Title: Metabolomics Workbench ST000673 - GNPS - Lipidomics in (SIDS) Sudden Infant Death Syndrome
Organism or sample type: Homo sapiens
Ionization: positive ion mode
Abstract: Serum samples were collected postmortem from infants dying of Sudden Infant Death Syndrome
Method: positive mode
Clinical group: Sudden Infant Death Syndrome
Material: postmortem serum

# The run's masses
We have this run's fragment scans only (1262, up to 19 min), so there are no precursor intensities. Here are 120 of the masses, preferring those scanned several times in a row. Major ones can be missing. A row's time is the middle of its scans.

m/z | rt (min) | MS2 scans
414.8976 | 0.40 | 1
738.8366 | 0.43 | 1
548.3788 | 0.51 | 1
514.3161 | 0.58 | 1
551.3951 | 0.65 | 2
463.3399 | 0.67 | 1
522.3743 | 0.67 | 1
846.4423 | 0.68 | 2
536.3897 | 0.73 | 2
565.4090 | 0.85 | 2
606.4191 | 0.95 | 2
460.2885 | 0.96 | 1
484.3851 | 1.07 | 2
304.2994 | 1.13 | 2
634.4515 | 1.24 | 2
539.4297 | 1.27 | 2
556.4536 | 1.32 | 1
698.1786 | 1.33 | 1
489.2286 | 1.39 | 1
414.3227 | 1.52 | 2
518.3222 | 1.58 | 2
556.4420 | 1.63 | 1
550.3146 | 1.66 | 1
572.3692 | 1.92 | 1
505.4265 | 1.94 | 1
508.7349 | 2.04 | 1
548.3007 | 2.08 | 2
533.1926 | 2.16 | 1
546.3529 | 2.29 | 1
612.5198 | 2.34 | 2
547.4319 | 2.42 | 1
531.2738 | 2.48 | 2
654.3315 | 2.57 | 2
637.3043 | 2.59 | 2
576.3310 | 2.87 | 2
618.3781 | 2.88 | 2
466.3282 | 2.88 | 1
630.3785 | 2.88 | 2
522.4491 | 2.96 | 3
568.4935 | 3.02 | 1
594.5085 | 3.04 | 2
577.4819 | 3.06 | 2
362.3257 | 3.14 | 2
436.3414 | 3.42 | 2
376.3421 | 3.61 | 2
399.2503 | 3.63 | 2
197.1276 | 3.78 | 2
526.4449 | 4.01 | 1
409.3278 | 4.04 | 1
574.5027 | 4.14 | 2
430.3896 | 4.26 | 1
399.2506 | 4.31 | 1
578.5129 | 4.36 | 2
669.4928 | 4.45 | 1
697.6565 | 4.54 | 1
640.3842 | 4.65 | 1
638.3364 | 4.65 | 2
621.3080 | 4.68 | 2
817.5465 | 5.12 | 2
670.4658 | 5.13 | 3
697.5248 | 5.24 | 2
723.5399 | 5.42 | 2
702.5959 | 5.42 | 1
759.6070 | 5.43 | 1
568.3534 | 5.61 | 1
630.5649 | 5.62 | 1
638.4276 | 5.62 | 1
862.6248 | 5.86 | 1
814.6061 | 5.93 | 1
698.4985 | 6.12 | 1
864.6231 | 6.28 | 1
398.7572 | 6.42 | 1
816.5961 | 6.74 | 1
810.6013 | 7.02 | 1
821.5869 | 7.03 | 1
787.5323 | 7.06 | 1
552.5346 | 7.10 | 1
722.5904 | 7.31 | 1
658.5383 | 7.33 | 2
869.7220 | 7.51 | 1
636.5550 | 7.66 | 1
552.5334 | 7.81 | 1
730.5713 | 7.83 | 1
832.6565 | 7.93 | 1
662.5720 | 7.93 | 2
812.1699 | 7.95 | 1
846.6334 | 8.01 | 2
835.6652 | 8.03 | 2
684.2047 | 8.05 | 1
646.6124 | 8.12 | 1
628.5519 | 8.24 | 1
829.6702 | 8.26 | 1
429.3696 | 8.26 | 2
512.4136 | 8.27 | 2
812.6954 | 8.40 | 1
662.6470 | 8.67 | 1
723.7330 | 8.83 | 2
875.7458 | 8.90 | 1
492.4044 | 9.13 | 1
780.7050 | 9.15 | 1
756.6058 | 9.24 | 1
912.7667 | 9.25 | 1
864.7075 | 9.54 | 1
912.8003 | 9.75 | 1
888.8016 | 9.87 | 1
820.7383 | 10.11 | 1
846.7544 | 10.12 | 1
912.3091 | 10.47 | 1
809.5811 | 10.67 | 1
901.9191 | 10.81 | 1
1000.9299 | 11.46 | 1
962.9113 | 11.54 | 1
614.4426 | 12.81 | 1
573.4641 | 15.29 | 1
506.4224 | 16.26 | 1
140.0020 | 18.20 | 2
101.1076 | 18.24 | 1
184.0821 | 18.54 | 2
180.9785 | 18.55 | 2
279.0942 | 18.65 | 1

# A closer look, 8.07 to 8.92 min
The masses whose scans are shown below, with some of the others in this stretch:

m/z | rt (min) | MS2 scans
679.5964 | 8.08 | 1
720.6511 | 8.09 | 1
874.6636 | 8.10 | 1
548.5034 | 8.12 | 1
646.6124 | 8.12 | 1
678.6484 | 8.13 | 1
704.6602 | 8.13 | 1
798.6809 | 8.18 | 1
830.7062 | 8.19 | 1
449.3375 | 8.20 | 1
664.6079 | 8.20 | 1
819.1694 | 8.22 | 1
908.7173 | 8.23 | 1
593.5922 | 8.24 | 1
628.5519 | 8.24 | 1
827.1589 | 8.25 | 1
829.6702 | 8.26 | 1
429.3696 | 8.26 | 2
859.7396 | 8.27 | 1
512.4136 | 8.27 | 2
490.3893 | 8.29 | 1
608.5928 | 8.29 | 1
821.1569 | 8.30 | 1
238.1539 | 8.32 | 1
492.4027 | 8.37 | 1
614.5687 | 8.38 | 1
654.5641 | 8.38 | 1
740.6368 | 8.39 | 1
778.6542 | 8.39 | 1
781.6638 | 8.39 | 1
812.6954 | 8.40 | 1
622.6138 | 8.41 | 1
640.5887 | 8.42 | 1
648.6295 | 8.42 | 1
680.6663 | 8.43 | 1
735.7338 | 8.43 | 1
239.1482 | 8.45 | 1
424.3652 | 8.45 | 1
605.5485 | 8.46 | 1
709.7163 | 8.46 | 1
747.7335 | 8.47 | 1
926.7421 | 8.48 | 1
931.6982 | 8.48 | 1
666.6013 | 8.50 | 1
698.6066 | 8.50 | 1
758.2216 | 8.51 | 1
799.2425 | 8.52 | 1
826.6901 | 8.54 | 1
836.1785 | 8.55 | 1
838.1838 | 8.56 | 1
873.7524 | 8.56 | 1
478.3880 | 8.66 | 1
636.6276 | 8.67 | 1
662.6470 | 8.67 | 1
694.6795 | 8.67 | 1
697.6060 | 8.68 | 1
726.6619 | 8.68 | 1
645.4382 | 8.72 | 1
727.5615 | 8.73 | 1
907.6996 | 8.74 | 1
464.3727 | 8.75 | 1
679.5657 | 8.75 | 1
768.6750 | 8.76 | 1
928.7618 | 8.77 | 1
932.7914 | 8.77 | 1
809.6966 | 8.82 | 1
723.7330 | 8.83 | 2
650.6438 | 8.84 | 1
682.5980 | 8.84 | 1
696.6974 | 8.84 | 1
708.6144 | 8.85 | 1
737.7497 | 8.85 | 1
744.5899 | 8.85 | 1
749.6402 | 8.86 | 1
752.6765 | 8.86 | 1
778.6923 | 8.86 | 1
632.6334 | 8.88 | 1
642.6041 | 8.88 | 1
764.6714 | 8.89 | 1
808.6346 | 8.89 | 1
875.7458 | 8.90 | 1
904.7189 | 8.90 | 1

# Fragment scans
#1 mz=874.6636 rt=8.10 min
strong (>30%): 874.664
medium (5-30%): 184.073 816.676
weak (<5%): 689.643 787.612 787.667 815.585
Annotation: [M+H]+ of PC O-44:7, C52H92NO7P (rule-based lipid annotation). Only the total of carbons and double bonds is known.
Peak assignments: 184.073: C5H15NO4P+; 689.643: C45H85O4+ (C7H8NO3P lost); 874.664: precursor

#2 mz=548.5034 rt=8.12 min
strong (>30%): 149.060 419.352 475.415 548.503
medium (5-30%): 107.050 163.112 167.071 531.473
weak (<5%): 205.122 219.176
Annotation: The ion is C35H66NO3+. Likely class: Fatty Acyls.
Peak assignments: 107.050: C7H7O+; 149.060: C9H9O2+; 163.112: C11H15O+; 167.071: C9H11O3+; 419.352: C27H47O3+ (C8H19N lost); 475.415: C31H55O3+ (C4H11N lost); 548.503: precursor

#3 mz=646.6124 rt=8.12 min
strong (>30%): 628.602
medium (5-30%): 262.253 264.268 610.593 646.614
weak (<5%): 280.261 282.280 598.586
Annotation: Likely formula C42H79NO3 ([M+H]+, ion C42H80NO3+). Likely class: Sphingolipids.
Peak assignments: 262.253: C18H32N+; 264.268: C18H34N+; 610.593: C42H76NO+ (2 H2O lost); 628.602: C42H78NO2+ (H2O lost); 646.614: precursor

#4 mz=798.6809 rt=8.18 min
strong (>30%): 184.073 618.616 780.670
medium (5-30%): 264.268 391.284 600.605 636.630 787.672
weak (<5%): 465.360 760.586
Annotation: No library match. Formula: undetermined. Mass differences fit H2O to 780.670, C6H12O6 to 618.616.

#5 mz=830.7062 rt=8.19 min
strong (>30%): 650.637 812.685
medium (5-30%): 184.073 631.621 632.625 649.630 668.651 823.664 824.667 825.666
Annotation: The ion is C48H96NO9+.

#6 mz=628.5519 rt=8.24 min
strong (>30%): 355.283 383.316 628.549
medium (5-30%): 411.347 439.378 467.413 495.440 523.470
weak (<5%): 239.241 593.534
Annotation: Lipid: TG 34:0 (C37H70O6, [M+NH4]+). Only the total of carbons and double bonds is known.
Peak assignments: 355.283: C21H39O4+; 383.316: C23H43O4+; 411.347: C25H47O4+; 439.378: C27H51O4+ (C10H23NO2 lost); 467.413: C29H55O4+ (C8H19NO2 lost); 495.440: C31H59O4+ (C6H15NO2 lost); 523.470: C33H63O4+ (C4H11NO2 lost); 628.549: precursor

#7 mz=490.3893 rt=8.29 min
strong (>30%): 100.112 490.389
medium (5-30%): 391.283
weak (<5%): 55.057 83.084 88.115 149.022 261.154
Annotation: Likely formula C30H51NO4 ([M+H]+, ion C30H52NO4+).
Peak assignments: 100.112: C6H14N+; 391.283: C24H39O4+ (C6H13N lost); 490.389: precursor

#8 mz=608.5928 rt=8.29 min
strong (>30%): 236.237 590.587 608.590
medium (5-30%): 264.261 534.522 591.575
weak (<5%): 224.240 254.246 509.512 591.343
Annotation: Tentatively the lipid Cer 39:1;O2 (C39H77NO3, [M+H]+).
Peak assignments: 236.237: C16H30N+; 534.522: C35H68NO2+ (C4H10O lost); 590.587: C39H76NO2+ (H2O lost); 591.575: C39H75O3+ (NH3 lost)

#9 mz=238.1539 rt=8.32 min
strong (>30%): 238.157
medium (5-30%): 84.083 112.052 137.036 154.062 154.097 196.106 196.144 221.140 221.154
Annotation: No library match. Formula: undetermined. Mass differences fit C2H2O to 196.144, C3H6 to 196.106.

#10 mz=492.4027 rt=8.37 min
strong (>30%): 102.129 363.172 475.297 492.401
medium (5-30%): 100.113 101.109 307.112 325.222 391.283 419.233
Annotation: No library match. Formula: undetermined. By mass alone: 102.129 C6H16N+, 100.113 C6H14N+.

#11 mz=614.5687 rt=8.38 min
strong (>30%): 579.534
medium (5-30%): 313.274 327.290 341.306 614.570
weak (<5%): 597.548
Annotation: Likely formula C37H72O5 ([M+NH4]+, ion C37H76NO5+). Likely class: Glycerolipids.
Peak assignments: 313.274: C19H37O3+; 327.290: C20H39O3+; 341.306: C21H41O3+; 579.534: C37H71O4+ (H2O + NH3 lost); 614.570: precursor

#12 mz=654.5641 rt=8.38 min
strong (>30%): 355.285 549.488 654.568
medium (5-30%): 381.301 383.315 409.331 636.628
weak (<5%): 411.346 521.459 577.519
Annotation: triacylglycerol; TG 36:1; C39H72O6; [M+NH4]+. Sum composition; the individual chains are not resolved.
Peak assignments: 355.285: C21H39O4+; 381.301: C23H41O4+; 383.315: C23H43O4+; 409.331: C25H45O4+; 411.346: C25H47O4+; 521.459: C33H61O4+ (C6H15NO2 lost); 549.488: C35H65O4+ (C4H11NO2 lost); 577.519: C37H69O4+ (C2H7NO2 lost); 654.568: precursor

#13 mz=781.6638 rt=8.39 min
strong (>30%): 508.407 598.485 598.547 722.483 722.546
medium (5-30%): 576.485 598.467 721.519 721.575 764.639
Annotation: Best ion formula, uncertain: C46H89N2O7+. Another ion of the same compound would help confirm this.

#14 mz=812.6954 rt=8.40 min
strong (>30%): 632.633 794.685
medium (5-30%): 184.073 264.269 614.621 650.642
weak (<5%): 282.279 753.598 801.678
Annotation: Likely formula C48H93NO8 ([M+H]+, ion C48H94NO8+). Likely class: Sphingolipids.
Peak assignments: 264.269: C18H34N+; 614.621: C42H80NO+ (C6H14O7 lost); 632.633: C42H82NO2+ (C6H12O6 lost); 650.642: C42H84NO3+ (C6H10O5 lost); 794.685: C48H92NO7+ (H2O lost)

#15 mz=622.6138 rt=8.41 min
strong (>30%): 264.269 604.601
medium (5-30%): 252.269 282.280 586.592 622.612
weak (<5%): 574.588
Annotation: Fragments are those of a ceramide. Mass fits Cer 18:1;O2/22:0, C40H79NO3, as [M+H]+. Double-bond positions are not determined.
Peak assignments: 252.269: C17H34N+; 264.269: C18H34N+; 282.280: C18H36NO+; 586.592: C40H76NO+ (2 H2O lost); 604.601: C40H78NO2+ (H2O lost); 622.612: precursor

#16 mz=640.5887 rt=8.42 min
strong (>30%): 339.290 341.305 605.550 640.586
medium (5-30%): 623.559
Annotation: diacylglycerol; DG 18:0_18:1; C39H74O5; [M+NH4]+. Double-bond positions are not determined.
Peak assignments: 339.290: C21H39O3+; 341.305: C21H41O3+; 605.550: C39H73O4+ (H2O + NH3 lost); 623.559: C39H75O5+ (NH3 lost); 640.586: precursor

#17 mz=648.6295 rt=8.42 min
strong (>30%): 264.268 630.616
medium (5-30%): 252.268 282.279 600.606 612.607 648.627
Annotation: Fragments are those of a ceramide. Mass fits Cer 18:1;O2/24:1, C42H81NO3, as [M+H]+. Double-bond positions are not determined.
Peak assignments: 252.268: C17H34N+; 264.268: C18H34N+; 282.279: C18H36NO+; 600.606: C41H78NO+ (CH4O2 lost); 612.607: C42H78NO+ (2 H2O lost); 630.616: C42H80NO2+ (H2O lost); 648.627: precursor

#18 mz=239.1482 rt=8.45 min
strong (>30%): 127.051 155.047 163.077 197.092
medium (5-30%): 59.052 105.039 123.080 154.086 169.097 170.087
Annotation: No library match. Formula: undetermined.

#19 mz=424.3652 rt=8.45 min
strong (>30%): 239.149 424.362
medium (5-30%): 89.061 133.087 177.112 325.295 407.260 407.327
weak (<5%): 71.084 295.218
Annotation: [M+NH4]+ of C22H46O6; probably Laureth-5, CCCCCCCCCCCCOCCOCCOCCOCCOCCO or a near isomer. Likely class: Organooxygen compounds.
Peak assignments: 239.149: C10H23O6+ (C12H27N lost); 424.362: precursor
Structure candidates for C22H46O6 [M+NH4]+, most likely first: 36% Laureth-5, CCCCCCCCCCCCOCCOCCOCCOCCOCCO; 4% CCCCCCCCCCC(C)OCCOCCOCCOCCOCCO; 60% none of these

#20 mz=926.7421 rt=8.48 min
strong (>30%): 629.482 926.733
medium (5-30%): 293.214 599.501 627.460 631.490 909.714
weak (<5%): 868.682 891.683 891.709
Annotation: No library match. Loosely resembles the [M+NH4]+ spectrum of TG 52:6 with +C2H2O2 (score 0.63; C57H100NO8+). Formula: undetermined. Mass differences fit NH3 to 909.714.

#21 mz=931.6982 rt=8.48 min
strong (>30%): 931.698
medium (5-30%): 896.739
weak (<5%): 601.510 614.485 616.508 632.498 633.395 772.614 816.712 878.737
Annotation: Best ion formula, uncertain: C57H96NaO8+. Another ion of the same compound would help confirm this.

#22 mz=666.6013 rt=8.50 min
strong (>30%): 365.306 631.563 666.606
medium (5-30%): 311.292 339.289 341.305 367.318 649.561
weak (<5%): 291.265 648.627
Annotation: Fragments are those of a diacylglycerol. Mass fits DG 38:2, C41H76O5, as [M+NH4]+.
Peak assignments: 311.292: C20H39O2+; 339.289: C21H39O3+; 341.305: C21H41O3+; 365.306: C23H41O3+; 631.563: C41H75O4+ (H2O + NH3 lost); 666.606: precursor

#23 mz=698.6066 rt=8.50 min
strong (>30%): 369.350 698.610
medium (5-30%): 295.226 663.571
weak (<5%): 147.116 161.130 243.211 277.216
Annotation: Likely formula C45H76O4 ([M+NH4]+, ion C45H80NO4+). Likely class: Steroids and steroid derivatives.
Peak assignments: 295.226: C18H31O3+; 369.350: C27H45+; 663.571: C45H75O3+ (H2O + NH3 lost); 698.610: precursor

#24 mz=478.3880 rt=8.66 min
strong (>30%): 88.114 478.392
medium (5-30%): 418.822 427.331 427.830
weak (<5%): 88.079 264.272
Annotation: Best ion formula, uncertain: C29H52NO4+. A better scan would help confirm this. Some main peaks are unassigned, so the spectrum may be mixed.

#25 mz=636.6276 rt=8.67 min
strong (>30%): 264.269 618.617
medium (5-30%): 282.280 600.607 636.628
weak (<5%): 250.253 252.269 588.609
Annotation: Level 3: Cer 18:1;O2/23:0 | C41H81NO3 | [M+H]+.
Peak assignments: 250.253: C17H32N+; 252.269: C17H34N+; 264.269: C18H34N+; 282.280: C18H36NO+; 600.607: C41H78NO+ (2 H2O lost); 618.617: C41H80NO2+ (H2O lost); 636.628: precursor

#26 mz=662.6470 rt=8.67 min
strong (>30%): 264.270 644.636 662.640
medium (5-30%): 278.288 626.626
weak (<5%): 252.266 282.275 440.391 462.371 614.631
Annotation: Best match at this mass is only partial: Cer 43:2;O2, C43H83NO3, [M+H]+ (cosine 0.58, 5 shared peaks). Formula candidates: C43H84NO3+ 0.93. Top candidate: [M+H]+ of C43H83NO3. Under C43H84NO3+: fragment formulas: 644.636 C43H82NO2+, 626.626 C43H80NO+, 264.270 C18H34N+. Mass differences fit H2O to 644.636, 2 H2O to 626.626.

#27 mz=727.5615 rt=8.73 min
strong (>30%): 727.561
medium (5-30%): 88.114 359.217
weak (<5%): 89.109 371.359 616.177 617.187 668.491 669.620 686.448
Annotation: The ion is C47H76NaO4+. Another ion of the same compound would help confirm this.

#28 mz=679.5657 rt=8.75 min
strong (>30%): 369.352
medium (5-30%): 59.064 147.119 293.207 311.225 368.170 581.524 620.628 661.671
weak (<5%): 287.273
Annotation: Best ion formula, uncertain: C45H75O4+. Another ion of the same compound would help confirm this.
Peak assignments: 369.352: C27H45+

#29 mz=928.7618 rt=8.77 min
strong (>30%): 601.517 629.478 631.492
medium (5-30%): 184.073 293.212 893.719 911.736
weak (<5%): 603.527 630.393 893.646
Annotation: Likely formula C57H98O8 ([M+NH4]+, ion C57H102NO8+). Likely class: Glycerolipids.
Peak assignments: 293.212: C18H29O3+; 601.517: C39H69O4+; 629.478: C39H65O6+; 631.492: C39H67O6+; 893.719: C57H97O7+ (H2O + NH3 lost); 911.736: C57H99O8+ (NH3 lost)

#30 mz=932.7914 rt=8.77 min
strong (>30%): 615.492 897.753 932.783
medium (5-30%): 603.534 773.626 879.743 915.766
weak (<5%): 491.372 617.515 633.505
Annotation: C57H102O8, [M+NH4]+: TG 54:4;O2 or an isomer (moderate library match). Only the total of carbons and double bonds is known. Compound class: triacylglycerol.
Peak assignments: 491.372: C30H51O5+; 879.743: C57H99O6+ (2 H2O + NH3 lost); 897.753: C57H101O7+ (H2O + NH3 lost); 932.783: precursor

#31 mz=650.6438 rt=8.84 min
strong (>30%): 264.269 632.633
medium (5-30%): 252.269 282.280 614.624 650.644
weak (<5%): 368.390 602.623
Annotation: Level 3: Cer 18:1;O2/24:0 | C42H83NO3 | [M+H]+. Double-bond positions are not determined.
Peak assignments: 252.269: C17H34N+; 264.269: C18H34N+; 282.280: C18H36NO+; 614.624: C42H80NO+ (2 H2O lost); 632.633: C42H82NO2+ (H2O lost); 650.644: precursor

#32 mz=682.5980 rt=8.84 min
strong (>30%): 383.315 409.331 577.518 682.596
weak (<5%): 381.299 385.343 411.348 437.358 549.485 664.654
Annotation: triacylglycerol; TG 38:1; C41H76O6; [M+NH4]+.
Peak assignments: 381.299: C23H41O4+; 383.315: C23H43O4+; 409.331: C25H45O4+; 411.348: C25H47O4+; 549.485: C35H65O4+ (C6H15NO2 lost); 577.518: C37H69O4+ (C4H11NO2 lost); 682.596: precursor

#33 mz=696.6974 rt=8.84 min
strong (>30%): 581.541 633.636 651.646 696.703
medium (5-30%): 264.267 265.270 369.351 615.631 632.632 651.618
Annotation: Likely inorganic or metal-containing ion. A better scan would help confirm this.

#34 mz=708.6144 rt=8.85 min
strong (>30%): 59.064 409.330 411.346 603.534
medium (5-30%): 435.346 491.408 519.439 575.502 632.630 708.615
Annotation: Lipid: TG 40:2 (C43H78O6, [M+NH4]+). Sum composition; the individual chains are not resolved.
Peak assignments: 409.330: C25H45O4+; 411.346: C25H47O4+; 435.346: C27H47O4+; 491.408: C31H55O4+; 519.439: C33H59O4+ (C10H23NO2 lost); 575.502: C37H67O4+ (C6H15NO2 lost); 603.534: C39H71O4+ (C4H11NO2 lost); 708.615: precursor

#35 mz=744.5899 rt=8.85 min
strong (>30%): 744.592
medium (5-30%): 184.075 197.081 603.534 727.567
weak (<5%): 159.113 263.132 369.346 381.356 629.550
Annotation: Lipid: PC O-34:2 (C42H82NO7P, [M+H]+).
Peak assignments: 184.075: C12H10NO+; 197.081: C10H13O4+; 603.534: C39H71O4+; 629.550: C41H73O4+; 727.567: C42H80O7P+ (NH3 lost); 744.592: precursor

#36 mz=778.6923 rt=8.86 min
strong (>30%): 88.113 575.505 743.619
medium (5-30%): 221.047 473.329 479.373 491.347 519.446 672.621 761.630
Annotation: Best ion formula, uncertain: C48H92NO6+. A better scan would help confirm this.

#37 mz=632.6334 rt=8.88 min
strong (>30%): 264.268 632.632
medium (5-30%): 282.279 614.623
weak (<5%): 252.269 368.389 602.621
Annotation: Elutes with scan 31, and the two masses fit one molecule, C42H83NO3, as [M+H]+ there and [M+H-H2O]+ here. The ion is then C42H82NO2+.
Peak assignments: 252.269: C17H34N+; 264.268: C18H34N+; 282.279: C18H36NO+; 602.621: C41H80NO+ (CH2O lost); 614.623: C42H80NO+ (H2O lost); 632.632: precursor

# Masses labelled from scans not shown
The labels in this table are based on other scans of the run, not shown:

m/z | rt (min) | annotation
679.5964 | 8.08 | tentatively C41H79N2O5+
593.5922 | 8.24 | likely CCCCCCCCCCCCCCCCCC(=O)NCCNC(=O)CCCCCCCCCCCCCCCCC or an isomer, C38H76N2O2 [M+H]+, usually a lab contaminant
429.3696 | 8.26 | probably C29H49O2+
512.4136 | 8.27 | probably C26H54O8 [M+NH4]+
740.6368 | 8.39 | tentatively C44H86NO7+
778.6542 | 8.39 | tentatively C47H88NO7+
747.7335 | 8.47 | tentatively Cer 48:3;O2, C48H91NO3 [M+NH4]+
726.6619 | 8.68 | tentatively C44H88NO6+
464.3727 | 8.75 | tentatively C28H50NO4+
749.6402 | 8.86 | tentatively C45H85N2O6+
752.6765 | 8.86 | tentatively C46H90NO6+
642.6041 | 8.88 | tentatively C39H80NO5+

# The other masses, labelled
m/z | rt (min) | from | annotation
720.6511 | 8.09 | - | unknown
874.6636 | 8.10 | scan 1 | PC O-44:7, C52H92NO7P [M+H]+
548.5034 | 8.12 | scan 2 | C35H66NO3+
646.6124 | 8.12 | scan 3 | probably C42H79NO3 [M+H]+
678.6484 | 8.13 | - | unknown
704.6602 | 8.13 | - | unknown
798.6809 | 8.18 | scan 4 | unknown
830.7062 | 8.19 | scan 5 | probably C48H96NO9+
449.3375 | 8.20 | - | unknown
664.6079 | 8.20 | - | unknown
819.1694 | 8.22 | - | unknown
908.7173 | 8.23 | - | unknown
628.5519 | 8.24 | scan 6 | TG 34:0, C37H70O6 [M+NH4]+
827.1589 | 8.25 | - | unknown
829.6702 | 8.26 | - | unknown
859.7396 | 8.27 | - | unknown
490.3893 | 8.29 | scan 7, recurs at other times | probably C30H51NO4 [M+H]+ (perhaps background, or a peak's tail)
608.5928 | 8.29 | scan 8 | tentatively Cer 39:1;O2, C39H77NO3 [M+H]+
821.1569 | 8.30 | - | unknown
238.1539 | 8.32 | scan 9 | unknown
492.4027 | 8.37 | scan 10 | unknown
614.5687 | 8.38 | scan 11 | probably C37H72O5 [M+NH4]+
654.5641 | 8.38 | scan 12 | TG 36:1, C39H72O6 [M+NH4]+
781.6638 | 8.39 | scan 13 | tentatively C46H89N2O7+
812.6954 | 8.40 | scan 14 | probably C48H93NO8 [M+H]+
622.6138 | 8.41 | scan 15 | Cer 18:1;O2/22:0, C40H79NO3 [M+H]+
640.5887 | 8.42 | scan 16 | DG 18:0_18:1, C39H74O5 [M+NH4]+
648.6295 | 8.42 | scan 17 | Cer 18:1;O2/24:1, C42H81NO3 [M+H]+
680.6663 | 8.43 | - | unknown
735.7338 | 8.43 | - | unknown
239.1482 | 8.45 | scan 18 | unknown
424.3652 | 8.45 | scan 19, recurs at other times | likely Laureth-5 or an isomer, C22H46O6 [M+NH4]+, usually a lab contaminant (perhaps background, or a peak's tail)
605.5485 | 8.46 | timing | probably [M+H-H2O]+ of the molecule that gives 640.5887 (DG 18:0_18:1)
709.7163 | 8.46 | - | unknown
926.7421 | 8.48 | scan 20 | unknown
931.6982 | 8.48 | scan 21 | tentatively C57H96NaO8+
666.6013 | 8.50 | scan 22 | DG 38:2, C41H76O5 [M+NH4]+
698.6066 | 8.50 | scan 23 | probably C45H76O4 [M+NH4]+
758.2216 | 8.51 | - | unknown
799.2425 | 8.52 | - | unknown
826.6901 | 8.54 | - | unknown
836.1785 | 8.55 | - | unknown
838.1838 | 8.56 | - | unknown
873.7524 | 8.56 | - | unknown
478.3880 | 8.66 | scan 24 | tentatively C29H52NO4+ (the spectrum may be mixed)
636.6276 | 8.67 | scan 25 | Cer 18:1;O2/23:0, C41H81NO3 [M+H]+
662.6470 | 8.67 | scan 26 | unknown
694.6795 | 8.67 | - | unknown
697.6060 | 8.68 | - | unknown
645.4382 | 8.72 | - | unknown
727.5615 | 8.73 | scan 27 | probably C47H76NaO4+
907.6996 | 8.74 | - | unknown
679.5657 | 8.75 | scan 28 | tentatively C45H75O4+
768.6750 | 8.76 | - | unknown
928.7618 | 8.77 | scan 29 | probably C57H98O8 [M+NH4]+
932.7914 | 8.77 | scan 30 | tentatively TG 54:4;O2 or an isomer, C57H102O8 [M+NH4]+
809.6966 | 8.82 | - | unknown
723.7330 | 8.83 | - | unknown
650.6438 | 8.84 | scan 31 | Cer 18:1;O2/24:0, C42H83NO3 [M+H]+
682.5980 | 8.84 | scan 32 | TG 38:1, C41H76O6 [M+NH4]+
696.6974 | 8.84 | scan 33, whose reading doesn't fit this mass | unknown
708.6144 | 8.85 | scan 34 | TG 40:2, C43H78O6 [M+NH4]+
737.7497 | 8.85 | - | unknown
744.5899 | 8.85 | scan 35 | PC O-34:2, C42H82NO7P [M+H]+
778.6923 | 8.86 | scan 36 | tentatively C48H92NO6+
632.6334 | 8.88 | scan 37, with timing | probably [M+H-H2O]+ of the molecule that gives 650.6438 (Cer 18:1;O2/24:0)
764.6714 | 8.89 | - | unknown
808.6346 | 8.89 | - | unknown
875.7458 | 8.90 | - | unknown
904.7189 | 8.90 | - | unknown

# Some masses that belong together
- At 8.42 min, 2 masses probably come from one molecule, DG 18:0_18:1 (C39H74O5): 640.5887 [M+NH4]+ and 605.5485 [M+H-H2O]+.
- At 8.84 min, 2 masses probably come from one molecule, Cer 18:1;O2/24:0 (C42H83NO3): 650.6438 [M+H]+ and 632.6334 [M+H-H2O]+.